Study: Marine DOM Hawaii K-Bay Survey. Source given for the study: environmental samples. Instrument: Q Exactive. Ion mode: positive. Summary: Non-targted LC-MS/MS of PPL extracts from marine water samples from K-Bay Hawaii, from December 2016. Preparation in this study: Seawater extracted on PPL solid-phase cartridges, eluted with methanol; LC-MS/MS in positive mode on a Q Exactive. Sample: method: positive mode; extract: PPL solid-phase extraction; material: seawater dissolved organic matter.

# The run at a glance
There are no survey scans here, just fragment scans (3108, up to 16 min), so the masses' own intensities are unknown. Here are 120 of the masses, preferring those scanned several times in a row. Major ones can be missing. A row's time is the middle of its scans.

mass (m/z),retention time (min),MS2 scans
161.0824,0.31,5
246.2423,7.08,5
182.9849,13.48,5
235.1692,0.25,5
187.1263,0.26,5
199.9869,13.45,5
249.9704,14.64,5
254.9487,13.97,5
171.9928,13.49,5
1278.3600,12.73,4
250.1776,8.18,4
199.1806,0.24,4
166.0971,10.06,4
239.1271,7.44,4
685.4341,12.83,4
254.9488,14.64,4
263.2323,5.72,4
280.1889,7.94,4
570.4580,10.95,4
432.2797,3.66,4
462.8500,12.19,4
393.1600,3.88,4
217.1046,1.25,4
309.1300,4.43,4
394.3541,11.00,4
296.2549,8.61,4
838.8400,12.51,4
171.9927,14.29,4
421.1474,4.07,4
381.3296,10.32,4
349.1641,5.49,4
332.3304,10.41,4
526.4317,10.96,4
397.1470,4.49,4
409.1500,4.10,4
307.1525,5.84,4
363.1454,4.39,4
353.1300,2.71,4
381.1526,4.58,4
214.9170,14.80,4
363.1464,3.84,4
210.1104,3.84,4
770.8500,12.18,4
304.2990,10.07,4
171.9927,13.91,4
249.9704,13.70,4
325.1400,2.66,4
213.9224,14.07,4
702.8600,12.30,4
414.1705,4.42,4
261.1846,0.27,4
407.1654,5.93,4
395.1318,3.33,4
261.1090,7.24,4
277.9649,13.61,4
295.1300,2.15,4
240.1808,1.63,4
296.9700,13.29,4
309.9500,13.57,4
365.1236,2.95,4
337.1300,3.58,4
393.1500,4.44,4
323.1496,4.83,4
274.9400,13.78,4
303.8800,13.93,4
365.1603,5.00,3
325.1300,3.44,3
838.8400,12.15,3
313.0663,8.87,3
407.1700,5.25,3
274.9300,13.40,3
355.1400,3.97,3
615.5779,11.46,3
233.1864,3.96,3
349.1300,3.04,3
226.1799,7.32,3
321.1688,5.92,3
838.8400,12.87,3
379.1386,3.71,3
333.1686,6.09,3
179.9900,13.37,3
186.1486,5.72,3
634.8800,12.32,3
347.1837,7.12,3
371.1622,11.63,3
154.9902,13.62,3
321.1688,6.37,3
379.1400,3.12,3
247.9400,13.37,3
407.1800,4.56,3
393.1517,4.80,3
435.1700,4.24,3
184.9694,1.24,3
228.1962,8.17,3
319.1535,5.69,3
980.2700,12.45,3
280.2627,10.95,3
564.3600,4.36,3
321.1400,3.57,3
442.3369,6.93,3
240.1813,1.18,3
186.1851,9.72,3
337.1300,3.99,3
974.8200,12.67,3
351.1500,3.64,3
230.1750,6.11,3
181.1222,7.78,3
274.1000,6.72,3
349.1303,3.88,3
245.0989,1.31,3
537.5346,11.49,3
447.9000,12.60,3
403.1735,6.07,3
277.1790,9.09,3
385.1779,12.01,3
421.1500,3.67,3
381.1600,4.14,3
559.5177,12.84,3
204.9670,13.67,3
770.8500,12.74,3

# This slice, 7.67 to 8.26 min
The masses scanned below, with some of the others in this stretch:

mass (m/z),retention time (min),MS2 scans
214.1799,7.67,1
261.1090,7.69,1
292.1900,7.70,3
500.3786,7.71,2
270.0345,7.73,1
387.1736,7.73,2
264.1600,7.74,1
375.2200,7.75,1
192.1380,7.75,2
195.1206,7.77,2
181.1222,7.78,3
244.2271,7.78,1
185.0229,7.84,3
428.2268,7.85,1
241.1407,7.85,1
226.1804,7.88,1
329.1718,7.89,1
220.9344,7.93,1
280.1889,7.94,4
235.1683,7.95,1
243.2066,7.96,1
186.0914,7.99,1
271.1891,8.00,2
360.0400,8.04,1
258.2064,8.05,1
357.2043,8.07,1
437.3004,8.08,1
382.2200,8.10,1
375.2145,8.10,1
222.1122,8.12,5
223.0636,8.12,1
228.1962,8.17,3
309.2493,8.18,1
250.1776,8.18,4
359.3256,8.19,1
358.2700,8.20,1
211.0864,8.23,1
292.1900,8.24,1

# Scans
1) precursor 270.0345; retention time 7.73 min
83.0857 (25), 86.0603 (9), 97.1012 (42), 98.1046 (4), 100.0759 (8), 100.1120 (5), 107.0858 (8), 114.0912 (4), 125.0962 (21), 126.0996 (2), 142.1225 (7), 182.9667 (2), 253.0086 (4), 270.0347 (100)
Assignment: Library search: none. Ranked ion formulas (unconfirmed): C12H13ClNO2S+ 0.56. Top candidate: [M+H]+ of C12H12ClNO2S. If C12H13ClNO2S+: fragments: 253.0086 C12H10ClO2S+, 182.9667 C8H4ClOS+, 107.0858 C8H11+, 100.0759 C5H10NO+, 86.0603 C4H8NO+, 83.0857 C6H11+.

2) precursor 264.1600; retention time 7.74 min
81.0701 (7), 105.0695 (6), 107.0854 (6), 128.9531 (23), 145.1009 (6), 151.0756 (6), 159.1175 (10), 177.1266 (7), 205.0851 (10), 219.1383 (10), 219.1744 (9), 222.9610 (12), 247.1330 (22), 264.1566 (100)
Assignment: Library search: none. Formula: undetermined. Precursor loses NH3 to 247.1330, CH3NO to 219.1383. Small ions: 159.1175 C12H15+, 145.1009 C11H13+, 107.0854 C8H11+, 105.0695 C8H9+, 81.0701 C6H9+.

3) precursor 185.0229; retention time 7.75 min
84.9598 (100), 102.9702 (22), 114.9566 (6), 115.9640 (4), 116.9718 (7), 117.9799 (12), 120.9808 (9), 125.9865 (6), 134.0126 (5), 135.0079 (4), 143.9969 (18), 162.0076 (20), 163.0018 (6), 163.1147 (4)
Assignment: Reads as calcium adduct ion (CaC5H9N2O3+).

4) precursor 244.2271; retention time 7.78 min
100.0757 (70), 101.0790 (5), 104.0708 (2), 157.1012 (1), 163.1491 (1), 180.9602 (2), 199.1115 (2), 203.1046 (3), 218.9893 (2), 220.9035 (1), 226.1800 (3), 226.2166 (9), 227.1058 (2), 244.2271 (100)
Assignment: Ion C14H30NO2+, likely [M+H]+ of C14H29NO2; structure open.
Peak formulas, by exact mass: 100.0757 C5H10NO+ | 226.2166 C14H28NO+ loss of H2O | 244.2271 C14H30NO2+ precursor

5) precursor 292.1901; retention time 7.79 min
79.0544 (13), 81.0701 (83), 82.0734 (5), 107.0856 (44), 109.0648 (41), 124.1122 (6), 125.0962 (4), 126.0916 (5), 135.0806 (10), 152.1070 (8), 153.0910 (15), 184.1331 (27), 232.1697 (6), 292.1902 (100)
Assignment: Ion formula C17H26NO3+; adduct and structure open.
Peak formulas, by exact mass: 79.0544 C6H7+ | 81.0701 C6H9+ | 107.0856 C8H11+ | 109.0648 C7H9O+ | 124.1122 C8H14N+ | 125.0962 C8H13O+ | 126.0916 C7H12NO+ | 135.0806 C9H11O+ | 152.1070 C9H14NO+ | 153.0910 C9H13O2+ | 184.1331 C10H18NO2+ | 232.1697 C15H22NO+ loss of C2H4O2 | 292.1902 C17H26NO3+ precursor

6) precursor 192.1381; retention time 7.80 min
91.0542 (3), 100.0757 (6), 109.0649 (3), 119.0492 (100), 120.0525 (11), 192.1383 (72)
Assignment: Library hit: DEET; C12H17NO; [M+H]+; CCN(CC)C(=O)c1cccc(C)c1.
Peak formulas, by exact mass: 91.0542 C7H7+ from *c1cccc(C)c1 | 100.0757 C5H10NO+ from *C(=O)N(CC)CC | 109.0649 C7H9O+ loss of C5H9N | 119.0492 C8H7O+ from *C(=O)c1cccc(C)c1 | 192.1383 C12H18NO+ precursor

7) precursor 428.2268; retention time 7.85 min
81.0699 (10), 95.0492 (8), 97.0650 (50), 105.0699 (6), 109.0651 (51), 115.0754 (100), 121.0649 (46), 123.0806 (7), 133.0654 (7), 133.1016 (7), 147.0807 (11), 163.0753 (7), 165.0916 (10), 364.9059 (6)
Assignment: Ion C21H34NO8+, likely [M+NH4]+ of C21H30O8; structure open. This ion alone may not settle the call.
Peak formulas, by exact mass: 81.0699 C6H9+ | 95.0492 C6H7O+ | 97.0650 C6H9O+ | 105.0699 C8H9+ | 109.0651 C7H9O+ | 115.0754 C6H11O2+ | 121.0649 C8H9O+ | 123.0806 C8H11O+ | 133.0654 C9H9O+ | 133.1016 C10H13+ | 147.0807 C10H11O+ | 163.0753 C10H11O2+ | 165.0916 C10H13O2+

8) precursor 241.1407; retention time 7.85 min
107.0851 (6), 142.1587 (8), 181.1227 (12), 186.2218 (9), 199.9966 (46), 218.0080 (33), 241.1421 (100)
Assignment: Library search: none. Formula: undetermined.

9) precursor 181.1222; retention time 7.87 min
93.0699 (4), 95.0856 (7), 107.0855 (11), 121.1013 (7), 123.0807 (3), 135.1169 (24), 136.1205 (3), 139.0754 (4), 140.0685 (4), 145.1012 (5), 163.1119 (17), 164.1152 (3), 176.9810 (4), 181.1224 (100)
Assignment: [M+H]+ of C11H16O2, probably Dihydroactinidiolide, CC1(C)CCCC2(C)OC(=O)C=C12. Class: Benzofurans.
Ranked candidates for C11H16O2 [M+H]+: Dihydroactinidiolide, CC1(C)CCCC2(C)OC(=O)C=C12 0.82 | something else 0.18
Peak formulas, by exact mass: 93.0699 C7H9+ loss of C4H8O2 | 95.0856 C7H11+ loss of C4H6O2 | 107.0855 C8H11+ loss of C3H6O2 | 121.1013 C9H13+ loss of C2H4O2 | 123.0807 C8H11O+ loss of C3H6O | 135.1169 C10H15+ loss of CH2O2 | 139.0754 C8H11O2+ loss of C3H6 | 145.1012 C11H13+ loss of 2 H2O | 163.1119 C11H15O+ loss of H2O | 181.1224 C11H17O2+ precursor

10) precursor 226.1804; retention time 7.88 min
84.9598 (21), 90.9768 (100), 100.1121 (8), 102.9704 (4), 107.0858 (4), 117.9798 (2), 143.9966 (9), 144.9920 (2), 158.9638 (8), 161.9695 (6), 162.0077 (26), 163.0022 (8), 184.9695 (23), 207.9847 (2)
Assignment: Tentative composition C13H24NO2+. This scan alone may not settle the call. Some main peaks are unassigned, so the spectrum may be mixed.

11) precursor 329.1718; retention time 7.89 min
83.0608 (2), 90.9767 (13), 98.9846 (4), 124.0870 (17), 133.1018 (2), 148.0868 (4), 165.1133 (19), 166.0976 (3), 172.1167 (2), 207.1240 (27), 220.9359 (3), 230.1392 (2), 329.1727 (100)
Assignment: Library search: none. Ranked ion formulas (unconfirmed): C16H21N6O2+ 0.09. Small ions: 133.1018 C10H13+, 83.0608 C4H7N2+.

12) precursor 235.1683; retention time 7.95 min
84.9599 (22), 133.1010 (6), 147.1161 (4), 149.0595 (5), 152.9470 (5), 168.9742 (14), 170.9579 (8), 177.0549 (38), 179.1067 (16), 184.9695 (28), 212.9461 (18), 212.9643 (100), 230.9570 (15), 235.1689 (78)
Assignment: Tentative composition C15H23O2+. This scan alone may not settle the call. Some main peaks are unassigned, so the spectrum may be mixed.

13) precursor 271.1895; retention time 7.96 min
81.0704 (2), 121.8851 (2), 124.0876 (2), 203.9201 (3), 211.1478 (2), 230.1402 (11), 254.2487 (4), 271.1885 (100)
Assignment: Tentative composition C13H28NaO4+. This ion alone may not settle the call.

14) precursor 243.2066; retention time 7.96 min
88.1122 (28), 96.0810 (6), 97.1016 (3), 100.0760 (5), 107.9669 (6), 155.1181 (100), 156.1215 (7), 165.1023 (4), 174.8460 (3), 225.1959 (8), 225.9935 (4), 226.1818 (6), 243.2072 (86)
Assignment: Ion C13H27N2O2+, likely [M+H]+ of C13H26N2O2; structure open.
Ranked candidates for C13H26N2O2 [M+H]+: CC(=O)NCCCCCC(=O)NCCC(C)C (in silico) 0.08 | N,N'-bis(3-methylbutyl)propanediamide, CC(C)CCNC(=O)CC(=O)NCCC(C)C 0.04 | CCC(C)CNC(=O)CCCCCNC(C)=O (in silico) 0.03 | something else 0.85
Peak formulas, by exact mass: 88.1122 C5H14N+ | 96.0810 C6H10N+ | 100.0760 C5H10NO+ | 155.1181 C8H15N2O+ loss of C5H12O | 225.1959 C13H25N2O+ loss of H2O | 243.2072 C13H27N2O2+ precursor

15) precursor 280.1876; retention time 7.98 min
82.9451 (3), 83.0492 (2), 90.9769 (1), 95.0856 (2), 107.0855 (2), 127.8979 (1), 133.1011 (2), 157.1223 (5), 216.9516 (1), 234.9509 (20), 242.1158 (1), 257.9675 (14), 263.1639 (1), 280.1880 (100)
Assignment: Reads as inorganic or metal-containing ion.

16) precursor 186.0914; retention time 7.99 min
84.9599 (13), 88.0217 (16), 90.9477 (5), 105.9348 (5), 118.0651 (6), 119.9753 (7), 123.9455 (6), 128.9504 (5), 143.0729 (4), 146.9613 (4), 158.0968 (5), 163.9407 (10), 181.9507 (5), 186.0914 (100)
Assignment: Tentative composition C12H12NO+. This ion alone may not settle the call.

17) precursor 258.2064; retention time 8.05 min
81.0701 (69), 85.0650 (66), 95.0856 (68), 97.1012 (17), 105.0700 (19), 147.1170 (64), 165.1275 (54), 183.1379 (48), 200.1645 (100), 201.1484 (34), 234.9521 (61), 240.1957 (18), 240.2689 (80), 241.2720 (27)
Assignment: Tentative composition C14H28NO3+.
Peak formulas, by exact mass: 81.0701 C6H9+ | 85.0650 C5H9O+ | 95.0856 C7H11+ | 97.1012 C7H13+ | 105.0700 C8H9+ | 147.1170 C11H15+ | 165.1275 C11H17O+ | 183.1379 C11H19O2+ loss of C3H9NO | 200.1645 C11H22NO2+ loss of C3H6O | 201.1484 C11H21O3+ loss of C3H7N | 240.1957 C14H26NO2+ loss of H2O

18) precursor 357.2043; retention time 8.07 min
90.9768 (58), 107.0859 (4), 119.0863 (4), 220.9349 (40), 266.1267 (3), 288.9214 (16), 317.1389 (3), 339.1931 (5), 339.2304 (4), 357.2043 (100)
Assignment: Ion formula C20H30NaO4+; adduct and structure open. This ion alone may not settle the call.

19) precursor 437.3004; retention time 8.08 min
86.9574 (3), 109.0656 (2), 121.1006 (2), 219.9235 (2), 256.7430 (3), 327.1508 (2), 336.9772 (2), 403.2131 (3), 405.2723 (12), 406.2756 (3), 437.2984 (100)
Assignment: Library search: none. Ranked ion formulas (unconfirmed): C24H41N2O5+ 0.09. Small ions: 121.1006 C9H13+, 109.0656 C7H9O+.

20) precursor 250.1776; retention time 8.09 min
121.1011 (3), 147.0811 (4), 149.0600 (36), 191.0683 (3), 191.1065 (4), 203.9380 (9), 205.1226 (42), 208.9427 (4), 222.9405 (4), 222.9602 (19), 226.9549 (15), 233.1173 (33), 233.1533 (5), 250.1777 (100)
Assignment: Ion formula C13H25NNaO2+; adduct and structure open. This ion alone may not settle the call. Some main peaks are unassigned, so the spectrum may be mixed.

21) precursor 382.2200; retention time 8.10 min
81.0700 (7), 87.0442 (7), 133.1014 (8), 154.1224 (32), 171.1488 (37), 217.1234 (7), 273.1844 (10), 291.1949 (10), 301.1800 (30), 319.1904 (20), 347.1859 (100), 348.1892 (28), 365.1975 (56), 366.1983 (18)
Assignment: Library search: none. Formula: undetermined. Small ions: 133.1014 C10H13+, 87.0442 C4H7O2+, 81.0700 C6H9+.

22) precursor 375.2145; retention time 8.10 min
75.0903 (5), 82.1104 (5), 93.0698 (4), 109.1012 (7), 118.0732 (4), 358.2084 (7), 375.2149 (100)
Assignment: [M+Na]+ of C20H32O5; best candidate, uncertain: 15-keto Prostaglandin E1, CCCCCC(=O)C=CC1C(O)CC(=O)C1CCCCCCC(=O)O.

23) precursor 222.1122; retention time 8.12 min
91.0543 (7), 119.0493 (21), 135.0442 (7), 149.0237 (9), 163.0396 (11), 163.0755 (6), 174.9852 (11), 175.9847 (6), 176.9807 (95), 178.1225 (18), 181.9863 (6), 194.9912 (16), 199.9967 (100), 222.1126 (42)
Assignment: Tentative composition C12H16NO3+. This scan alone may not settle the call. Some main peaks are unassigned, so the spectrum may be mixed.

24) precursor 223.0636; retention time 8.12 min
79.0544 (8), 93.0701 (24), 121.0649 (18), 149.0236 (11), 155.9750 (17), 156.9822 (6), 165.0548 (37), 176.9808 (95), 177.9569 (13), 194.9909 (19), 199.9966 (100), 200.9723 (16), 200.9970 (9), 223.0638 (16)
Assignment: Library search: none. Formula: undetermined. Small ions: 93.0701 C7H9+, 79.0544 C6H7+.

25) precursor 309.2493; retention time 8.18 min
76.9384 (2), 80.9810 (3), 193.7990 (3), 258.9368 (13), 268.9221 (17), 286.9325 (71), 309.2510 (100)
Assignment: Tentative composition C16H34N2NaO2+. This ion alone may not settle the call.

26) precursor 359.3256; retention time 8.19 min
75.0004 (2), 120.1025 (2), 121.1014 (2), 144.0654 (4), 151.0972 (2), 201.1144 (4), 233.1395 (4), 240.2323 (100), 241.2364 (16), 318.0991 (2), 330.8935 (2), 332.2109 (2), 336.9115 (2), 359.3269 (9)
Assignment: [M]+ of C20H43N2O3; a weak lead is CCCCCCCCCCCC(=O)NCCC[N+](C)(C)CC(O)CO or something close to it. This scan alone may not settle the call.
Peak formulas, by exact mass: 240.2323 C15H30NO+ | 359.3269 C20H43N2O3+ precursor

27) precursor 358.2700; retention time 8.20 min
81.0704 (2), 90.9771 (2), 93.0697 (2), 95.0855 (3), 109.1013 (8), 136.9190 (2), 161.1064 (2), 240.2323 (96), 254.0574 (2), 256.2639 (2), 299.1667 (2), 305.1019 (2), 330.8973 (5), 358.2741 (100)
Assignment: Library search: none. Ranked ion formulas (unconfirmed): C18H36N3O4+ 0.55. Top candidate: [M+H]+ of C18H35N3O4. If C18H36N3O4+: assigned ions: 240.2323 C15H30NO+, 109.1013 C8H13+.

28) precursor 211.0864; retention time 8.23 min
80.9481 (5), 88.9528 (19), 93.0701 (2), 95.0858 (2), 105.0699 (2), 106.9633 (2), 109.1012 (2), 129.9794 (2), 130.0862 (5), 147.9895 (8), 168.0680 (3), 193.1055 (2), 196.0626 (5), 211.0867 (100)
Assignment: Tentative composition C13H11N2O+. This spectrum alone may not be enough to confirm it.

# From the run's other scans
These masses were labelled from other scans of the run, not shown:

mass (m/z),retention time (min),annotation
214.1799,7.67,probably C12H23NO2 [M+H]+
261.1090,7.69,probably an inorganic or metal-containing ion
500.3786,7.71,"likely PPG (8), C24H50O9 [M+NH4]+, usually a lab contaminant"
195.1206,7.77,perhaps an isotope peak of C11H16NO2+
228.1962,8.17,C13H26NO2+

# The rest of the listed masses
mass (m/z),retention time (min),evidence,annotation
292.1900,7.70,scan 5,C17H26NO3+
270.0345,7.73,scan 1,no label
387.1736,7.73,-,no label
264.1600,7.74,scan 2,no label
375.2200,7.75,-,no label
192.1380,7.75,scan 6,"putatively DEET, C12H17NO [M+H]+"
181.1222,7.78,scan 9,"likely Dihydroactinidiolide, C11H16O2 [M+H]+"
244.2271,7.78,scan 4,probably C14H29NO2 [M+H]+
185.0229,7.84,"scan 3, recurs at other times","probably a calcium adduct ion (perhaps background, or a peak's tail)"
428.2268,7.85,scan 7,probably C21H30O8 [M+NH4]+
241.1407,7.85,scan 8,no label
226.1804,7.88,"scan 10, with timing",probably [M+H-NH3]+ of the molecule that gives 243.2066 (C13H26N2O2)
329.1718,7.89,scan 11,no label
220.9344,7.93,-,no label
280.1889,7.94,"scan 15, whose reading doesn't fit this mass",no label
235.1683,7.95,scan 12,tentatively C15H23O2+ (the spectrum may be mixed)
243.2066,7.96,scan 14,probably C13H26N2O2 [M+H]+
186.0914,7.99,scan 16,tentatively C12H12NO+
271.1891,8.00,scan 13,tentatively C13H28NaO4+
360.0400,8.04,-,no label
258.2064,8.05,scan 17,tentatively C14H28NO3+
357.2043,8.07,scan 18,probably C20H30NaO4+
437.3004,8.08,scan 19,no label
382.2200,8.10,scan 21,no label
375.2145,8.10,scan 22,"tentatively 15-keto Prostaglandin E1, C20H32O5 [M+Na]+"
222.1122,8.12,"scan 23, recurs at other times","tentatively C12H16NO3+ (the spectrum may be mixed) (perhaps background, or a peak's tail)"
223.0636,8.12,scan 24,no label
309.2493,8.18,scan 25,tentatively C16H34N2NaO2+
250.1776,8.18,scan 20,probably C13H25NNaO2+ (the spectrum may be mixed)
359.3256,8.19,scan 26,"tentatively CCCCCCCCCCCC(=O)NCCC[N+](C)(C)CC(O)CO or an isomer, C20H43N2O3 [M]+, usually a lab contaminant"
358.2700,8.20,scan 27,no label
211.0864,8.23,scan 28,tentatively C13H11N2O+
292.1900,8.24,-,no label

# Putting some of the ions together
- At 7.96 min, 2 masses probably come from one molecule, C13H26N2O2: 243.2066 [M+H]+ and 226.1804 [M+H-NH3]+.